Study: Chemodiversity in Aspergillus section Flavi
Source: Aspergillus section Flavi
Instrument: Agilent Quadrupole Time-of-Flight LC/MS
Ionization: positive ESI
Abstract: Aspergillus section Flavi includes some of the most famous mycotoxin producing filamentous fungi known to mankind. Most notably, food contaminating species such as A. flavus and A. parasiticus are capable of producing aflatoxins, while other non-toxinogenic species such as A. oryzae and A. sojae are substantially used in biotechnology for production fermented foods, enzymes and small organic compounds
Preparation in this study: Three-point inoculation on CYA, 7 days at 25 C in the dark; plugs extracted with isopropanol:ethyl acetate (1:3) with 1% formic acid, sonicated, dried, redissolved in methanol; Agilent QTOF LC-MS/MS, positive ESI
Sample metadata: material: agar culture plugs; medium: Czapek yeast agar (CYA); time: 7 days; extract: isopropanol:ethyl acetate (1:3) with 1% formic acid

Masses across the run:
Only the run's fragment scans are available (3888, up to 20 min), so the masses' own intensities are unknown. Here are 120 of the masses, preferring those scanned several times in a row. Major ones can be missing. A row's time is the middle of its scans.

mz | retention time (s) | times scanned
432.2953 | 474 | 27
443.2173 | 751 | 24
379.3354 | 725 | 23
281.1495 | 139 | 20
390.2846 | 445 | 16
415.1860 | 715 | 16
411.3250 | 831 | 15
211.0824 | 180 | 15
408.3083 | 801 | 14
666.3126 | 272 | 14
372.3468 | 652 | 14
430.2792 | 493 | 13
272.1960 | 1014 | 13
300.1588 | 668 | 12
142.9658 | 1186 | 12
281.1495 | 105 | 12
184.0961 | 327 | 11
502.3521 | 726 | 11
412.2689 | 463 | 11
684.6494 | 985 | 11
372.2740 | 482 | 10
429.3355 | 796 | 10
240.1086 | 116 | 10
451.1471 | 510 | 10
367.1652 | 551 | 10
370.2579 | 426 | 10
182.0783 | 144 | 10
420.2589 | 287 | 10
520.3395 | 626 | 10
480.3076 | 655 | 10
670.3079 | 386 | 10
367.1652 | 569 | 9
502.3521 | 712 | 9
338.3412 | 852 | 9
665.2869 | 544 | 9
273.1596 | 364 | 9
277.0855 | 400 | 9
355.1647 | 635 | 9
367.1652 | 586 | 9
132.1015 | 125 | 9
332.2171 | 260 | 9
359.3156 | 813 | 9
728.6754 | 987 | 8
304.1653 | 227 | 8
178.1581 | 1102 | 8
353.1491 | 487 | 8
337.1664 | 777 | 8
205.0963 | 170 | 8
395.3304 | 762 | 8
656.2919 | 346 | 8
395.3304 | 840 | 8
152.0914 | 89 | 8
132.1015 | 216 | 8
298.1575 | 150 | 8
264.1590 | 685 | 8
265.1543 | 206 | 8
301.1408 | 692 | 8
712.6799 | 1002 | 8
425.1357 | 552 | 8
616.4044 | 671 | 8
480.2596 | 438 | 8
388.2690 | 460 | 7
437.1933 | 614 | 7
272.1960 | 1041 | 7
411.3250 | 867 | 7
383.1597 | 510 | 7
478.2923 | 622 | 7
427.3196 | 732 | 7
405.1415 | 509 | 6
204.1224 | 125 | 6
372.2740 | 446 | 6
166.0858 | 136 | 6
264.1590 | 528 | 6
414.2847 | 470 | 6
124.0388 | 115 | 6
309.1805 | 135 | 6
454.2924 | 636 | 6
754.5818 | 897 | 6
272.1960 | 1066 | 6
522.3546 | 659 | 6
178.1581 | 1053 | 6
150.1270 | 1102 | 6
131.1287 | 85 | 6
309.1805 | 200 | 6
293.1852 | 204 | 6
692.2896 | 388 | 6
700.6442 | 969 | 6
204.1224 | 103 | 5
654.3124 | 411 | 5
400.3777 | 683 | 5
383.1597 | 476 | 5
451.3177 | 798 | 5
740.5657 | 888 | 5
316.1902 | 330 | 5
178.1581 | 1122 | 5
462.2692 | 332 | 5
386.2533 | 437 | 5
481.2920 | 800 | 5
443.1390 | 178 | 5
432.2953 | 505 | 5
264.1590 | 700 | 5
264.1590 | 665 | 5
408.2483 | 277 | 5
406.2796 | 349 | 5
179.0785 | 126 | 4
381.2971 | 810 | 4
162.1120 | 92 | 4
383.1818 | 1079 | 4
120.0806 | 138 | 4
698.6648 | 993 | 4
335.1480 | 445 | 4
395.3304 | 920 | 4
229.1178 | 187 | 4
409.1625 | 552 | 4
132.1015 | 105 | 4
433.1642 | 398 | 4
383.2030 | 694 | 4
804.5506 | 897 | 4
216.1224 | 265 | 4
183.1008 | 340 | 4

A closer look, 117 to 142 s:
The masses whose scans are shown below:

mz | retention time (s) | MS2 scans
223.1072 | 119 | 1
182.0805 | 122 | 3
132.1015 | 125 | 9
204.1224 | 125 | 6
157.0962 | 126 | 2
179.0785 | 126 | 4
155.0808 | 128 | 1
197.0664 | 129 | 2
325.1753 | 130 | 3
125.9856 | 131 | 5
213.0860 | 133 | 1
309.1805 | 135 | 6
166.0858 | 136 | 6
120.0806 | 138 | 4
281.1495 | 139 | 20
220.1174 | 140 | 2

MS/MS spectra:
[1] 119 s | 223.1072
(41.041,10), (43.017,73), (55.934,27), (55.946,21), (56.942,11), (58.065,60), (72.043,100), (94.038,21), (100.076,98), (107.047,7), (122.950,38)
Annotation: Ion C11H15N2O3+, likely [M+H]+ of C11H14N2O3; structure open.
Peaks: 43.017 C2H3O+; 58.065 C3H8N+; 72.043 C3H6NO+; 100.076 C5H10NO+

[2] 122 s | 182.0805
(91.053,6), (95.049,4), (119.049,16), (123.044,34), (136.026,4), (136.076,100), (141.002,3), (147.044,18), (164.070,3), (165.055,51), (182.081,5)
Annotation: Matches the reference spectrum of Tyrosine. Formula C9H11NO3, ion [M+H]+, structure NC(Cc1ccc(O)cc1)C(=O)O. (Organic acids and derivatives / Carboxylic acids and derivatives).
Peaks: 91.053 C7H7+ loss of C2H5NO3; 95.049 C6H7O+ loss of C3H5NO2; 119.049 C8H7O+ loss of CH5NO2; 123.044 C7H7O2+ loss of C2H5NO; 136.076 C8H10NO+ loss of CH2O2; 147.044 C9H7O2+ loss of H2O + NH3; 165.055 C9H9O3+ loss of NH3; 182.081 C9H12NO3+ precursor

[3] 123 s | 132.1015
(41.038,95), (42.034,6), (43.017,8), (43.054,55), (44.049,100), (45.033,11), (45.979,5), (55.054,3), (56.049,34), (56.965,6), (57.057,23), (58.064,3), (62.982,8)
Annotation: Ion C6H14NO2+, likely [M+H]+ of C6H13NO2; structure open. Class: Carboxylic acids and derivatives.
Peaks: 41.038 C3H5+ loss of C3H9NO2; 42.034 C2H4N+ loss of C4H10O2; 43.017 C2H3O+ loss of C4H11NO; 43.054 C3H7+ loss of C3H7NO2; 44.049 C2H6N+ loss of C4H8O2; 45.033 C2H5O+ loss of C4H9NO; 56.049 C3H6N+ loss of C3H8O2
Candidates for C6H13NO2 [M+H]+, with the chance of each: Leucine, CC(C)CC(N)C(=O)O: 0.40; Isoleucine, CCC(C)C(N)C(=O)O: 0.20; other: 0.40

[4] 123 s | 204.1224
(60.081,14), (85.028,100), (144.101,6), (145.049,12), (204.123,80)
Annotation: Ion formula C9H18NO4+; adduct and structure open. Class: Carboxylic acids and derivatives.
Peaks: 60.081 C3H10N+; 85.028 C4H5O2+; 144.101 C7H14NO2+ loss of C2H4O2; 145.049 C6H9O4+ loss of C3H9N; 204.123 C9H18NO4+ precursor

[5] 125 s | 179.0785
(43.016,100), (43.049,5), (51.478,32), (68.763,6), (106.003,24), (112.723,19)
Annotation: Ion formula C7H12N2NaO2+; adduct and structure open. Another ion of the same compound would help confirm this.

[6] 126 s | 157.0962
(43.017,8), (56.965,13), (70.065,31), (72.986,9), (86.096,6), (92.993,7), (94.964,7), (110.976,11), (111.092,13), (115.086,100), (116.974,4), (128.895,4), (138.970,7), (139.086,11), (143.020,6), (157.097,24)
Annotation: Ion C7H13N2O2+, likely [M+H]+ of C7H12N2O2; structure open. This scan alone may not settle the call.
Peaks: 43.017 C2H3O+; 70.065 C4H8N+ loss of C3H5NO2; 86.096 C5H12N+ loss of C2HNO2; 111.092 C6H11N2+ loss of CH2O2; 115.086 C5H11N2O+ loss of C2H2O; 139.086 C7H11N2O+ loss of H2O; 157.097 C7H13N2O2+ precursor
Candidates, with the chance of each: CC(=O)NC1CCCNC1=O as [M+H]+: 0.24; N-(1-formylpyrrolidin-2-yl)acetamide, CC(=O)NC1CCCN1C=O as [M+H]+: 0.05; N-Alpha-Acetyl-Ornithine, CC(=O)NC(CCCN)C(=O)O as [M+H-H2O]+: 0.03; other: 0.68

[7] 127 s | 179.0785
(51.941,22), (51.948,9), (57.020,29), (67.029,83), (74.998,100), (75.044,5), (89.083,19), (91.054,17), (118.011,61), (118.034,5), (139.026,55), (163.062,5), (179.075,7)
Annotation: Comes out with scan 6, and together they fit one molecule, C7H12N2O2, as [M+H]+ there and [M+Na]+ here. That would make the ion C7H12N2NaO2+.

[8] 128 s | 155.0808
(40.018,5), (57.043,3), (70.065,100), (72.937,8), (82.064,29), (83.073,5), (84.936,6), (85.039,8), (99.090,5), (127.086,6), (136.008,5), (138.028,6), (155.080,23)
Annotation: Ion C7H11N2O2+, likely [M+H]+ of C7H10N2O2; structure open. Class: Carboxylic acids and derivatives.
Peaks: 40.018 C2H2N+; 70.065 C4H8N+ loss of C3H3NO2; 82.064 C5H8N+ loss of C2H3NO2; 85.039 C3H5N2O+ loss of C4H6O; 127.086 C6H11N2O+ loss of CO; 155.080 C7H11N2O2+ precursor
Candidates for C7H10N2O2 [M+H]+, with the chance of each: Cyclo-prolylglycine, O=C1NCC(=O)N2CCCC12: 0.36; 3-prop-2-enylpiperazine-2,5-dione, C=CCC1NC(=O)CNC1=O: 0.15; 3-propan-2-ylidenepiperazine-2,5-dione, CC(C)=C1NC(=O)CNC1=O: 0.06; 6,7,8,8a-tetrahydro-4H-pyrrolo[1,2-a]pyrazine-1,3-dione, O=C1CN2CCCC2C(=O)N1: 0.03; other: 0.40

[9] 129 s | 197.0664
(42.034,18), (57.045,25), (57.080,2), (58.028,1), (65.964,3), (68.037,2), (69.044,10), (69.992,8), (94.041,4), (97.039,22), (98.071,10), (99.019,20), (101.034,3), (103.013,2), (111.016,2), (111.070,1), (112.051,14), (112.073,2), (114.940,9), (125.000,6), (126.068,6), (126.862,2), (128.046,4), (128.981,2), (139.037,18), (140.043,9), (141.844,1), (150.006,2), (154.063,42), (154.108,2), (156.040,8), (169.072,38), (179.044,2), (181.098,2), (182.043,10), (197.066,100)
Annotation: Ion C7H9N4O3+, likely [M+H]+ of C7H8N4O3; structure open. Class: Imidazopyrimidines.
Peaks: 42.034 C2H4N+; 57.045 C2H5N2+; 69.044 C3H5N2+; 69.992 C2NO2+; 97.039 C4H5N2O+; 98.071 C4H8N3+ loss of C3HNO3; 99.019 C3H3N2O2+ loss of C4H6N2O; 101.034 C3H5N2O2+ loss of C4H4N2O; 103.013 C2H3N2O3+ loss of C5H6N2; 112.051 C4H6N3O+ loss of C3H3NO2; 139.037 C5H5N3O2+•; 156.040 C5H6N3O3+ loss of C2H3N; 169.072 C6H9N4O2+ loss of CO; 182.043 C6H6N4O3+•; 197.066 C7H9N4O3+ precursor
Candidates for C7H8N4O3 [M+H]+, with the chance of each: Cn1c(=O)[nH]c(=O)c2[nH]c(=O)n(C)c21: 0.09; 6,8-dihydroxy-3,7-dimethylpurin-2-one, Cn1c(=O)[nH]c(=O)c2c1[nH]c(=O)n2C: 0.05; 1,3-dimethyluric acid, Cn1c(=O)c2[nH]c(=O)[nH]c2n(C)c1=O: 0.05; other: 0.81

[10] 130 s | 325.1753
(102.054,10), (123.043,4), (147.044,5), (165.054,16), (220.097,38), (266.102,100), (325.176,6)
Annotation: Ion C16H25N2O5+, likely [M]+ of C16H25N2O5; structure open. Class: Carboxylic acids and derivatives.
Peaks: 102.054 C4H8NO2+; 123.043 C7H7O2+; 147.044 C9H7O2+; 165.054 C9H9O3+; 220.097 C12H14NO3+; 266.102 C13H16NO5+ loss of C3H9N; 325.176 C16H25N2O5+ precursor
Candidates for C16H25N2O5 [M]+, with the chance of each: C[N+](C)(C)CC(O)CC(=O)NC(Cc1ccc(O)cc1)C(=O)O (in silico): 0.22; other: 0.78

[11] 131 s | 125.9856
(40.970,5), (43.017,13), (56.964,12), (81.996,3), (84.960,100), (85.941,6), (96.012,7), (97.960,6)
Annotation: Reads as inorganic or metal-containing ion.

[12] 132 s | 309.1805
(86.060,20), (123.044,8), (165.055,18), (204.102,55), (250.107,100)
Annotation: Ion C16H25N2O4+, likely [M]+ of C16H25N2O4; structure open. Class: Carboxylic acids and derivatives.
Peaks: 86.060 C4H8NO+; 123.044 C7H7O2+; 165.055 C9H9O3+; 204.102 C12H14NO2+; 250.107 C13H16NO4+ loss of C3H9N
Candidates for C16H25N2O4 [M]+, with the chance of each: C[N+](C)(C)CCCC(=O)NC(Cc1ccc(O)cc1)C(=O)O (in silico): 0.23; other: 0.77

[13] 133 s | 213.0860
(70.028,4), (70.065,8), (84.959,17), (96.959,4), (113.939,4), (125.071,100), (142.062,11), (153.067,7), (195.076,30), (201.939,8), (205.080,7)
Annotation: Ion C9H13N2O4+, likely [M+H]+ of C9H12N2O4; structure open. Class: Carboxylic acids and derivatives. This scan alone may not settle the call.
Peaks: 70.065 C4H8N+; 125.071 C6H9N2O+ loss of C3H4O3; 195.076 C9H11N2O3+ loss of H2O
Candidates, with the chance of each: O=C(O)CC1NC(=O)C2CCCN2C1=O as [M+H]+: 0.32; Aspartyl-proline, NC(CC(=O)O)C(=O)N1CCCC1C(=O)O as [M+H-H2O]+: 0.03; other: 0.65

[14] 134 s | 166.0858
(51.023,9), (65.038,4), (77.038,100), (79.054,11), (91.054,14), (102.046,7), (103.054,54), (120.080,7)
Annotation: [M+H]+, C9H11NO2, NC(Cc1ccccc1)C(=O)O, Phenylalanine [level 2]. (Organic acids and derivatives / Carboxylic acids and derivatives).
Peaks: 51.023 C4H3+; 65.038 C5H5+; 77.038 C6H5+ phenyl; 79.054 C6H7+ loss of C3H5NO2; 91.054 C7H7+ benzyl/tropylium; 103.054 C8H7+ loss of CH5NO2; 120.080 C8H10N+ phenylalanine immonium

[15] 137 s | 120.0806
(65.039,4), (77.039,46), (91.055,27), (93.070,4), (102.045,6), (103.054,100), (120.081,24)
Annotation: Ion formula C8H10N+; adduct and structure open. Possibly formed in the source.
Peaks: 77.039 C6H5+ loss of C2H5N; 91.055 C7H7+ loss of CH3N; 93.070 C7H9+ loss of HCN; 103.054 C8H7+ loss of NH3; 120.081 C8H10N+ precursor

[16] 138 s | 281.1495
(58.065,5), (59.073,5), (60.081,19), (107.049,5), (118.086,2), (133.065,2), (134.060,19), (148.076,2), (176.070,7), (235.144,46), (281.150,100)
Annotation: Ion formula probably C14H21N2O4+. Class: Carboxylic acids and derivatives.
Peaks: 58.065 C3H8N+; 60.081 C3H10N+; 107.049 C7H7O+; 133.065 C9H9O+; 134.060 C8H8NO+; 148.076 C9H10NO+; 176.070 C10H10NO2+; 235.144 C13H19N2O2+ loss of CH2O2; 281.150 C14H21N2O4+ precursor
Candidates for C14H20N2O4 [M+H]+, with the chance of each: CCC(C)C(N=Cc1c(CO)cnc(C)c1O)C(=O)O: 0.17; Val-Tyr, CC(C)C(N)C(=O)NC(Cc1ccc(O)cc1)C(=O)O: 0.03; other: 0.80

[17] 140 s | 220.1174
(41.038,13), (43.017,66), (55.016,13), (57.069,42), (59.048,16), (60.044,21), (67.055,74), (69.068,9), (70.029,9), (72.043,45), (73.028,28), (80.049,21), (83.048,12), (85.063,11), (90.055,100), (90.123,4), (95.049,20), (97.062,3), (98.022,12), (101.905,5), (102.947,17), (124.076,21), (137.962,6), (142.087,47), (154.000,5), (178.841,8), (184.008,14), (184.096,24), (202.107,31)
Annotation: C9H17NO5, [M+H]+: pantothenic acid or an isomer (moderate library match). CC(C)(CO)C(O)C(=O)NCCC(=O)O. Compound class: Organooxygen compounds.
Peaks: 41.038 C3H5+; 43.017 C2H3O+; 57.069 C4H9+; 59.048 C3H7O+; 67.055 C5H7+; 70.029 C3H4NO+; 72.043 C3H6NO+; 73.028 C3H5O2+; 90.055 C3H8NO2+; 95.049 C6H7O+; 124.076 C7H10NO+; 184.096 C9H14NO3+ loss of 2 H2O; 202.107 C9H16NO4+ loss of H2O

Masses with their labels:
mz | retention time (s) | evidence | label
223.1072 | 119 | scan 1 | probably C11H14N2O3 [M+H]+
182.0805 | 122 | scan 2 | putatively Tyrosine, C9H11NO3 [M+H]+
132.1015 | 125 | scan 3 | probably C6H13NO2 [M+H]+
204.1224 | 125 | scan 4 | C9H18NO4+
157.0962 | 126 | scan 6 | probably C7H12N2O2 [M+H]+
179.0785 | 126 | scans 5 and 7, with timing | probably [M+Na]+ of the molecule that gives 157.0962 (C7H12N2O2)
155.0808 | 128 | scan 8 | probably C7H10N2O2 [M+H]+
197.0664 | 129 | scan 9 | probably C7H8N4O3 [M+H]+
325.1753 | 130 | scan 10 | probably C16H25N2O5 [M]+
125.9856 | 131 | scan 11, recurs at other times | probably an inorganic or metal-containing ion (perhaps background, or a peak's tail)
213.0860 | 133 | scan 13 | probably C9H12N2O4 [M+H]+
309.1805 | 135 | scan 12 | probably C16H25N2O4 [M]+
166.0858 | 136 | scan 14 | putatively Phenylalanine, C9H11NO2 [M+H]+
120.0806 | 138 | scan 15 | C8H10N+
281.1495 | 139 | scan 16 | tentatively C14H21N2O4+
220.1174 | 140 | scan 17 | tentatively pantothenic acid or an isomer, C9H17NO5 [M+H]+

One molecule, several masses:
- At 126 s, 2 masses probably come from one molecule, C7H12N2O2: 157.0962 [M+H]+ and 179.0785 [M+Na]+.